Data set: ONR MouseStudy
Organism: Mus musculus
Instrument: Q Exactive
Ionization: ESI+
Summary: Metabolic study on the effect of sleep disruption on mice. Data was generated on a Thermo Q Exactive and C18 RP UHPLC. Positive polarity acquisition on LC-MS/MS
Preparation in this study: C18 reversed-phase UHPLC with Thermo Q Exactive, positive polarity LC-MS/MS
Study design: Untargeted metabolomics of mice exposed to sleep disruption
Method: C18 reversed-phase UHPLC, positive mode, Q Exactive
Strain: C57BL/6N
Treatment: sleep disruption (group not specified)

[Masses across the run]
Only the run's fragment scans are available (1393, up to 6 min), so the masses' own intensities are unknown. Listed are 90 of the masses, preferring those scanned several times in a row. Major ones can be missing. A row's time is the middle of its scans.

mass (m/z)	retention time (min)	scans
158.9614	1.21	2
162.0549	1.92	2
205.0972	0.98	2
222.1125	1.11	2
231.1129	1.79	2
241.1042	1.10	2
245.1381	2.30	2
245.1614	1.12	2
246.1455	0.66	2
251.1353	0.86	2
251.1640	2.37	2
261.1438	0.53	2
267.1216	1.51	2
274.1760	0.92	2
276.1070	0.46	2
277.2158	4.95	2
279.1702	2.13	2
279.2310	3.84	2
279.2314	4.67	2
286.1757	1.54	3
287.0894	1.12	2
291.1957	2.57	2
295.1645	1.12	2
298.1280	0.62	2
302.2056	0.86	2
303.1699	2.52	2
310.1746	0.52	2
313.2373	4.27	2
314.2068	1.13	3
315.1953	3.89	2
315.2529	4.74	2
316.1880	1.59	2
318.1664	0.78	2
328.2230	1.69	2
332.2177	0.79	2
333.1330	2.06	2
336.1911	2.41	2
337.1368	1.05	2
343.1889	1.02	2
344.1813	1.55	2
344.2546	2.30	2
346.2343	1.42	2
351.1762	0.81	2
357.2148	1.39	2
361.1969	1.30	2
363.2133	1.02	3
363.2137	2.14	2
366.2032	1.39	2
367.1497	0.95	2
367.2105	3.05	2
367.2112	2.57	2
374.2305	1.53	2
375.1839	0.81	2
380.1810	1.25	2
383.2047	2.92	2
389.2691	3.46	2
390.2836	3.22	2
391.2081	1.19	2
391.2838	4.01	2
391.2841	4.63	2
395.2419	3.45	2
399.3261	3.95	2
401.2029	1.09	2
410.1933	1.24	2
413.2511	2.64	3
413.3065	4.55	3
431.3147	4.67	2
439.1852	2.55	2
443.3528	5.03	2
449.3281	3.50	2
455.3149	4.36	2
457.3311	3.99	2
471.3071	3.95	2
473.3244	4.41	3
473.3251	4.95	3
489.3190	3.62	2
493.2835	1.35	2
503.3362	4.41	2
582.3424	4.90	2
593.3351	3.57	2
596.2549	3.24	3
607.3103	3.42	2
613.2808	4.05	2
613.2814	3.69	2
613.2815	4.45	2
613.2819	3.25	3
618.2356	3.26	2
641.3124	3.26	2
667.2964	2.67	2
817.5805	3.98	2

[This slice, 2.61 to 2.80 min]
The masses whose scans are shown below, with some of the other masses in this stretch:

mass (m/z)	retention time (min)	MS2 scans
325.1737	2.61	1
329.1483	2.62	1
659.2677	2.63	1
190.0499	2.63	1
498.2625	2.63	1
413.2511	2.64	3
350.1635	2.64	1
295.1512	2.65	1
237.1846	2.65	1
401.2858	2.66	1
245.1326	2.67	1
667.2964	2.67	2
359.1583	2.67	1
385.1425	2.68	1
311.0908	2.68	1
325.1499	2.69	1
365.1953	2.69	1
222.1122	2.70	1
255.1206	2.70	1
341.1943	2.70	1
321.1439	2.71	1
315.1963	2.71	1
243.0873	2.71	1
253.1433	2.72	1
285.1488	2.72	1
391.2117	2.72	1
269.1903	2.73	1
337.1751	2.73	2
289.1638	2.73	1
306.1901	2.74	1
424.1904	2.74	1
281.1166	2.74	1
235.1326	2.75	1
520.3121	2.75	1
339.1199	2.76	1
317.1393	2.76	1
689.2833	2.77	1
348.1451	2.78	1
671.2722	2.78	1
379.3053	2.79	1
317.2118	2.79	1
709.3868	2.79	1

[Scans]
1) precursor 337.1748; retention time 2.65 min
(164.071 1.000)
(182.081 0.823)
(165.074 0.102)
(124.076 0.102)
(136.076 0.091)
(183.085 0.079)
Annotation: C17H25N2O5+; most likely C17H24N2O5 as [M+H]+. No structure assigned. This scan alone may not settle the call. (p = 0.79).
Peak formulas, by exact mass:
182.081 C9H12NO3+
164.071 C9H10NO2+
136.076 C8H10NO+
124.076 C7H10NO+

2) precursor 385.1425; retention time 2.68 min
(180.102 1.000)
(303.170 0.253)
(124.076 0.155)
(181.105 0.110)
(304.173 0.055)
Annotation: Ranked ion formulas (unconfirmed): C17H25N2O6S+, score 0.21.

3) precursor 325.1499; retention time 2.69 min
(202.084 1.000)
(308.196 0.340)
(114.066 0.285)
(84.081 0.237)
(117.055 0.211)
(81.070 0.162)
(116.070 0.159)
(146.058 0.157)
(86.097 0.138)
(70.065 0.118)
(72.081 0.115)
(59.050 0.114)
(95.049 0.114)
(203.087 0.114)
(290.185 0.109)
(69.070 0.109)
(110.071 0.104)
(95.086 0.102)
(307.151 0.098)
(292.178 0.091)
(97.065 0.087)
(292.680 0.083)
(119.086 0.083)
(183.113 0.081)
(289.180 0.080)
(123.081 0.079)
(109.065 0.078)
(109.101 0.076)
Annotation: Tentative composition C17H22N2NaO3+. This ion alone may not settle the call. (p = 0.84).
Peak formulas, by exact mass:
202.084 C10H13NNaO2+
146.058 C7H9NNaO+
123.081 C8H11O+
119.086 C9H11+
117.055 C5H9O3+
116.070 C5H10NO2+
109.101 C8H13+
109.065 C7H9O+
97.065 C6H9O+
95.086 C7H11+
95.049 C6H7O+
86.097 C5H12N+
84.081 C5H10N+
81.070 C6H9+
72.081 C4H10N+
70.065 C4H8N+
69.070 C5H9+
59.050 C3H7O+

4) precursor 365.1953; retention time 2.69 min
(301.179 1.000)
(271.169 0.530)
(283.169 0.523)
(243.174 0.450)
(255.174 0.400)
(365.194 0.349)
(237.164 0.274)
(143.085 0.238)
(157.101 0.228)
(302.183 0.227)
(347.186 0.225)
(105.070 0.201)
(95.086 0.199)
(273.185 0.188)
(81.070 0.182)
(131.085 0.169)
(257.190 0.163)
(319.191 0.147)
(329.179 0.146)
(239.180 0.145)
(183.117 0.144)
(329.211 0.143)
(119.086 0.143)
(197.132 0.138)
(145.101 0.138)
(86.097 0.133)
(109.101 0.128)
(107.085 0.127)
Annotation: Formula only (level 4): C20H28O6, [M+H]+.
Peak formulas, by exact mass:
365.194 precursor
347.186 C20H27O5+
319.191 C19H27O4+
301.179 C19H25O3+
283.169 C19H23O2+
273.185 C18H25O2+
271.169 C18H23O2+
257.190 C18H25O+
255.174 C18H23O+
243.174 C17H23O+
239.180 C18H23+
237.164 C18H21+
197.132 C15H17+
183.117 C14H15+
157.101 C12H13+
145.101 C11H13+
143.085 C11H11+
131.085 C10H11+
119.086 C9H11+
109.101 C8H13+
107.085 C8H11+
105.070 C8H9+
95.086 C7H11+
81.070 C6H9+

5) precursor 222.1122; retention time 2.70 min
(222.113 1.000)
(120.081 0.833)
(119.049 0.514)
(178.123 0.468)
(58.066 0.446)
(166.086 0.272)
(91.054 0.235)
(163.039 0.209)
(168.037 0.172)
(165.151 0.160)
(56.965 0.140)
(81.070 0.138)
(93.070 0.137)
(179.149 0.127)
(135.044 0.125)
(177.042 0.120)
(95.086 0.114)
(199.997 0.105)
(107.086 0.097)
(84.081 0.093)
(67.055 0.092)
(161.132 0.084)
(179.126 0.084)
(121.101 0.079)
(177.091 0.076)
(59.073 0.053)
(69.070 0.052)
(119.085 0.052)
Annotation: C12H16NO3+; most likely C12H15NO3 as [M+H]+. No structure assigned. (p = 0.82).
Peak formulas, by exact mass:
222.113 precursor
178.123 C11H16NO+
177.091 C11H13O2+
166.086 C9H12NO2+
163.039 C9H7O3+
135.044 C8H7O2+
121.101 C9H13+
120.081 C8H10N+
119.085 C9H11+
119.049 C8H7O+
107.086 C8H11+
95.086 C7H11+
93.070 C7H9+
91.054 C7H7+
84.081 C5H10N+
81.070 C6H9+
69.070 C5H9+
67.055 C5H7+
58.066 C3H8N+

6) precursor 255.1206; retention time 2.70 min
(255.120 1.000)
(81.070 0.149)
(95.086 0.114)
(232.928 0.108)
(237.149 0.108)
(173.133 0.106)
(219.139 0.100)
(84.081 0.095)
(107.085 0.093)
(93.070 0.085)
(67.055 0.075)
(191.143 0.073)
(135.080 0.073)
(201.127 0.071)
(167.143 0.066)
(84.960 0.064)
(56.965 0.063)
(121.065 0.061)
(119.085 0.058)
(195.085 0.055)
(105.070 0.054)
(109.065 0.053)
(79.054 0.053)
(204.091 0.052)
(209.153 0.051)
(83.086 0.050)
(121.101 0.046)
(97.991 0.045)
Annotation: By mass alone: 121.101 C9H13+, 119.085 C9H11+, 107.085 C8H11+, 105.070 C8H9+, 95.086 C7H11+, 93.070 C7H9+, 84.081 C5H10N+, 83.086 C6H11+, 81.070 C6H9+, 79.054 C6H7+, 67.055 C5H7+.

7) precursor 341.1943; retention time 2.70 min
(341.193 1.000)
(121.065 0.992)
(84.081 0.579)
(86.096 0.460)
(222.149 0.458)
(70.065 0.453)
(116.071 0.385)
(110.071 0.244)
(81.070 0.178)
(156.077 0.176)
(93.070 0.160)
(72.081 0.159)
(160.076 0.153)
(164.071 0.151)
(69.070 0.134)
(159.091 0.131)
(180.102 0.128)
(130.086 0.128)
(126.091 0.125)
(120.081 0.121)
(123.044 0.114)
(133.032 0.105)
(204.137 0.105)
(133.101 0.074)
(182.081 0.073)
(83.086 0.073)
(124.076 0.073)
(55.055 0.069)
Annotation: By mass alone: 159.091 C10H11N2+, 133.101 C10H13+, 120.081 C8H10N+, 116.071 C5H10NO2+, 93.070 C7H9+, 86.096 C5H12N+, 84.081 C5H10N+, 83.086 C6H11+, 81.070 C6H9+, 72.081 C4H10N+, 70.065 C4H8N+, 69.070 C5H9+, 55.055 C4H7+. Ranked ion formulas (unconfirmed): C19H25N4O2+, score 0.34.

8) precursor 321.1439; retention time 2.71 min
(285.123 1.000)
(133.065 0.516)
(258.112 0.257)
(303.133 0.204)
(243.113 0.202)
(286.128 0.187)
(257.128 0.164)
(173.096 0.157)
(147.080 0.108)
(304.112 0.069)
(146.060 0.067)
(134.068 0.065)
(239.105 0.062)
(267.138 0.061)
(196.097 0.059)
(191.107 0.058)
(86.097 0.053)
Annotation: Tentative composition C16H21N2O5+. (p = 0.78).
Peak formulas, by exact mass:
303.133 C16H19N2O4+
285.123 C16H17N2O3+
258.112 C15H16NO3+
257.128 C15H17N2O2+
243.113 C14H15N2O2+
196.097 C10H14NO3+
191.107 C12H15O2+
173.096 C12H13O+
147.080 C10H11O+
146.060 C9H8NO+
133.065 C9H9O+
86.097 C5H12N+

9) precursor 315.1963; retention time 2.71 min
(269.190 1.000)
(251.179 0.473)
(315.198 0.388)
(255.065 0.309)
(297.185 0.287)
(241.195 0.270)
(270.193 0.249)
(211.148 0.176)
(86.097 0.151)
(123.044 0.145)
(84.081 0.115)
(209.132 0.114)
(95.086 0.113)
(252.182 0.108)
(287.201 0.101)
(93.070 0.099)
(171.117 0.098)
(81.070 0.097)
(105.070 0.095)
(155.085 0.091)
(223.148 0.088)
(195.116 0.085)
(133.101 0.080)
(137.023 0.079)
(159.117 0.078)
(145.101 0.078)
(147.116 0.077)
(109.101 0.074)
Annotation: Neutral losses: H2O to 297.185, CO to 287.201, CH2O2 + H2O to 251.179, C2H2O3 to 241.195. By mass alone: 171.117 C13H15+, 159.117 C12H15+, 155.085 C12H11+, 147.116 C11H15+, 145.101 C11H13+, 133.101 C10H13+, 109.101 C8H13+, 105.070 C8H9+, 95.086 C7H11+, 93.070 C7H9+, 86.097 C5H12N+, 84.081 C5H10N+, 81.070 C6H9+.

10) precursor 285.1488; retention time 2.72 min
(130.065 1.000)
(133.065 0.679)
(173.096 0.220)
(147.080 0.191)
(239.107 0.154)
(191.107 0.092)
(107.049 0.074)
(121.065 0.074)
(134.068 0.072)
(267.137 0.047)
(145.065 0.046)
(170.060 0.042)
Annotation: C18H21O3+; most likely C18H20O3 as [M+H]+. No structure assigned. (p = 0.78).
Peak formulas, by exact mass:
267.137 C18H19O2+
239.107 C16H15O2+
191.107 C12H15O2+
173.096 C12H13O+
147.080 C10H11O+
145.065 C10H9O+
133.065 C9H9O+
121.065 C8H9O+
107.049 C7H7O+
Chance of each structure for C18H20O3 [M+H]+:
0.10 CC1c2cc(CCCO)ccc2OC1c1ccc(O)cc1
0.04 CC(O)Cc1ccc2c(c1)C(C)C(c1ccc(O)cc1)O2
0.86 not listed

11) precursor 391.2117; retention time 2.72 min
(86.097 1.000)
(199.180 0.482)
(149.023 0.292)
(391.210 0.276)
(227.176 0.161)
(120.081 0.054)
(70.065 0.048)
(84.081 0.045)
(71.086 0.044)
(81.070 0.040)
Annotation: By mass alone: 120.081 C8H10N+, 86.097 C5H12N+. Ranked ion formulas (unconfirmed): C21H32N2O3P+, score 0.11.

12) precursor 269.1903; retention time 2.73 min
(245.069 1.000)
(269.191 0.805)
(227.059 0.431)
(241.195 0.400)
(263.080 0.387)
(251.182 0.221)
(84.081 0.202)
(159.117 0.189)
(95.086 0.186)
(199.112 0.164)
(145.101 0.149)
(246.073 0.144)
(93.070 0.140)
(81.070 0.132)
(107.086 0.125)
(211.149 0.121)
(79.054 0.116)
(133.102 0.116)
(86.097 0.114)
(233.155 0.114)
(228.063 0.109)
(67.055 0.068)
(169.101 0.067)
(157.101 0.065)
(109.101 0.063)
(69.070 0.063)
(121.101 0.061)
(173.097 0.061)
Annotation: Neutral losses: CO to 241.195. By mass alone: 169.101 C13H13+, 159.117 C12H15+, 157.101 C12H13+, 145.101 C11H13+, 133.102 C10H13+, 121.101 C9H13+, 109.101 C8H13+, 107.086 C8H11+, 95.086 C7H11+, 93.070 C7H9+, 81.070 C6H9+, 79.054 C6H7+, 69.070 C5H9+, 67.055 C5H7+.

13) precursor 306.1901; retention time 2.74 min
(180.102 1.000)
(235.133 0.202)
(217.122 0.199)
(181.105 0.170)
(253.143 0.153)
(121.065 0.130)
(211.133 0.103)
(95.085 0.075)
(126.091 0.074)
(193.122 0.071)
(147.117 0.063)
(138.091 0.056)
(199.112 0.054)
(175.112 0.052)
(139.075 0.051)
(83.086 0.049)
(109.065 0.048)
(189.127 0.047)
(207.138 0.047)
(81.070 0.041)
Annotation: Ion formula C14H28NO6+; adduct and structure open. This scan alone may not settle the call. Some main peaks are unassigned, so the spectrum may be mixed.

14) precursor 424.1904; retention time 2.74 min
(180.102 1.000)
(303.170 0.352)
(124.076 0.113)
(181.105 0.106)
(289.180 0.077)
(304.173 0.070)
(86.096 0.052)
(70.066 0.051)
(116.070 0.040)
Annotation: By mass alone: 86.096 C5H12N+, 70.066 C4H8N+. Ranked ion formulas (unconfirmed): C20H30N3O5S+, score 0.09.

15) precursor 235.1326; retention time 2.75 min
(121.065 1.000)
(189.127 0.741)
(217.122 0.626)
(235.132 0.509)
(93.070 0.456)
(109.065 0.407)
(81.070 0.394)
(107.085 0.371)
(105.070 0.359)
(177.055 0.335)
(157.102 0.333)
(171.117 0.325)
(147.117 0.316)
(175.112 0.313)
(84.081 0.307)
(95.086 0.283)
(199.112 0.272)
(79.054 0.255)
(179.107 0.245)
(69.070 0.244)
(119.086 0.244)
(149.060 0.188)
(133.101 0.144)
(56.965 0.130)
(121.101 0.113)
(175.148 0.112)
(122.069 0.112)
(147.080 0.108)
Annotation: Neutral losses: H2O to 217.122, CH2O2 to 189.127, C2H4O2 to 175.112, CH2O2 + H2O to 171.117. By mass alone: 171.117 C13H15+, 157.102 C12H13+, 147.117 C11H15+, 133.101 C10H13+, 121.101 C9H13+, 119.086 C9H11+, 107.085 C8H11+, 105.070 C8H9+, 95.086 C7H11+, 93.070 C7H9+, 84.081 C5H10N+, 81.070 C6H9+, 79.054 C6H7+, 69.070 C5H9+.

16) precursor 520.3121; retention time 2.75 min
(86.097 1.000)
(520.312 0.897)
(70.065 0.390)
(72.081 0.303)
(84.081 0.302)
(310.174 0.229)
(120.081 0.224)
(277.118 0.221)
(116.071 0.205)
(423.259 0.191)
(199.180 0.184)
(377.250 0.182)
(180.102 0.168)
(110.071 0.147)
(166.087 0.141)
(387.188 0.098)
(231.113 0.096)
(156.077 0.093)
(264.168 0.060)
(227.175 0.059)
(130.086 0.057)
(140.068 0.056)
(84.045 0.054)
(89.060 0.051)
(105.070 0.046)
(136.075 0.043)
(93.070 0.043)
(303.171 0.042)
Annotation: By mass alone: 120.081 C8H10N+, 116.071 C5H10NO2+, 89.060 C4H9O2+, 86.097 C5H12N+, 84.081 C5H10N+, 84.045 C4H6NO+, 72.081 C4H10N+, 70.065 C4H8N+.

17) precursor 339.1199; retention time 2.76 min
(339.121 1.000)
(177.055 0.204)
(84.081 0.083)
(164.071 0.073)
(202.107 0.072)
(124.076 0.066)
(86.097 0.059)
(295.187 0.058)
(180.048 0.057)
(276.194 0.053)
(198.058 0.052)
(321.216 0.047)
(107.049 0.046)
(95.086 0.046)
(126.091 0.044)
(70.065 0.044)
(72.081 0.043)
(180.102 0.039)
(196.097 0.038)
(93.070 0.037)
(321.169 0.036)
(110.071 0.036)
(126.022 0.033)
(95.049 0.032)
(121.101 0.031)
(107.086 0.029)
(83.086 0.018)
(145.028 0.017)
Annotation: By mass alone: 121.101 C9H13+, 107.086 C8H11+, 95.086 C7H11+, 93.070 C7H9+, 86.097 C5H12N+, 84.081 C5H10N+, 83.086 C6H11+, 72.081 C4H10N+, 70.065 C4H8N+.

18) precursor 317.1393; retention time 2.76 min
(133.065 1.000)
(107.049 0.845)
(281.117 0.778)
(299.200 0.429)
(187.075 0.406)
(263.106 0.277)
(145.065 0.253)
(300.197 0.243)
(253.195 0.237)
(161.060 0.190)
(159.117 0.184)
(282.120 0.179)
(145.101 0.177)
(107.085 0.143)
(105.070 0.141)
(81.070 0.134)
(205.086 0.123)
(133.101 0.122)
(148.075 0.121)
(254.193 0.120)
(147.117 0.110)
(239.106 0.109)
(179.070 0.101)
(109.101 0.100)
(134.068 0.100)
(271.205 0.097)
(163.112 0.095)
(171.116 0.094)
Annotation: C18H21O5+; most likely C18H20O5 as [M+H]+. No structure assigned. (p = 0.76).
Peak formulas, by exact mass:
281.117 C18H17O3+
263.106 C18H15O2+
239.106 C16H15O2+
205.086 C12H13O3+
187.075 C12H11O2+
179.070 C10H11O3+
171.116 C13H15+
163.112 C11H15O+
161.060 C10H9O2+
159.117 C12H15+
147.117 C11H15+
145.101 C11H13+
145.065 C10H9O+
133.101 C10H13+
133.065 C9H9O+
109.101 C8H13+
107.085 C8H11+
107.049 C7H7O+
105.070 C8H9+
81.070 C6H9+

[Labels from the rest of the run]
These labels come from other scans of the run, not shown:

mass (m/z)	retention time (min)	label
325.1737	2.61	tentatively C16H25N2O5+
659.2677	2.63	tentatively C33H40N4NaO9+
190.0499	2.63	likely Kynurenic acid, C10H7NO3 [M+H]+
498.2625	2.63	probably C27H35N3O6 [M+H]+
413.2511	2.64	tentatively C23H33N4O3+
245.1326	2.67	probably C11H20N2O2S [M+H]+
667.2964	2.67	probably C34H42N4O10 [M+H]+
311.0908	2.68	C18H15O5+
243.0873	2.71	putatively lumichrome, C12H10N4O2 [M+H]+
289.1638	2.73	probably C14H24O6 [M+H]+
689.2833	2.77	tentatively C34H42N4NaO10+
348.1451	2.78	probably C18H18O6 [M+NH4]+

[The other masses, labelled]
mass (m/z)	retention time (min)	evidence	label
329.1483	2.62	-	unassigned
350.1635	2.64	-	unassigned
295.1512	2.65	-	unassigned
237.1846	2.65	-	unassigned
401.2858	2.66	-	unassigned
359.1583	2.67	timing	probably [M+Na]+ of the molecule that gives 337.1751 (C17H24N2O5)
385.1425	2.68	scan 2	unassigned
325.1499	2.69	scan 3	tentatively C17H22N2NaO3+
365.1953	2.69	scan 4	probably C20H28O6 [M+H]+
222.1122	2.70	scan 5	probably C12H15NO3 [M+H]+
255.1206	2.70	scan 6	unassigned
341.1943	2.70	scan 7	unassigned
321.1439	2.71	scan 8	tentatively C16H21N2O5+
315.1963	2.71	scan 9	unassigned
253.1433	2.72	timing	probably [M+H-2H2O]+ of the molecule that gives 289.1638 (C14H24O6)
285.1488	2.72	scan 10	probably C18H20O3 [M+H]+
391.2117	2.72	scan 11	unassigned
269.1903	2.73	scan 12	unassigned
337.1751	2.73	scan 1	probably C17H24N2O5 [M+H]+
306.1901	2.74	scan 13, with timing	probably [M+NH4]+ of the molecule that gives 289.1638 (C14H24O6)
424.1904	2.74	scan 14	unassigned
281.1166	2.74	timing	probably [M+H-2H2O]+ of the molecule that gives 317.1393 (C18H20O5)
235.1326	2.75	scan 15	unassigned
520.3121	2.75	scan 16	unassigned
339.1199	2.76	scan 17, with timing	probably [M+Na]+ of the molecule that gives 317.1393 (C18H20O5)
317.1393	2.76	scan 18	probably C18H20O5 [M+H]+
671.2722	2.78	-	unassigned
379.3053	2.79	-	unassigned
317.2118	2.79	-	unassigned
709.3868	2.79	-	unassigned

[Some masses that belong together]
- At 2.73 min, 2 masses probably come from one molecule, C17H24N2O5: 337.1751 [M+H]+ and 359.1583 [M+Na]+.
- At 2.73 min, 3 masses probably come from one molecule, C14H24O6: 289.1638 [M+H]+, 306.1901 [M+NH4]+ and 253.1433 [M+H-2H2O]+.
- At 2.76 min, 3 masses probably come from one molecule, C18H20O5: 317.1393 [M+H]+, 339.1199 [M+Na]+ and 281.1166 [M+H-2H2O]+.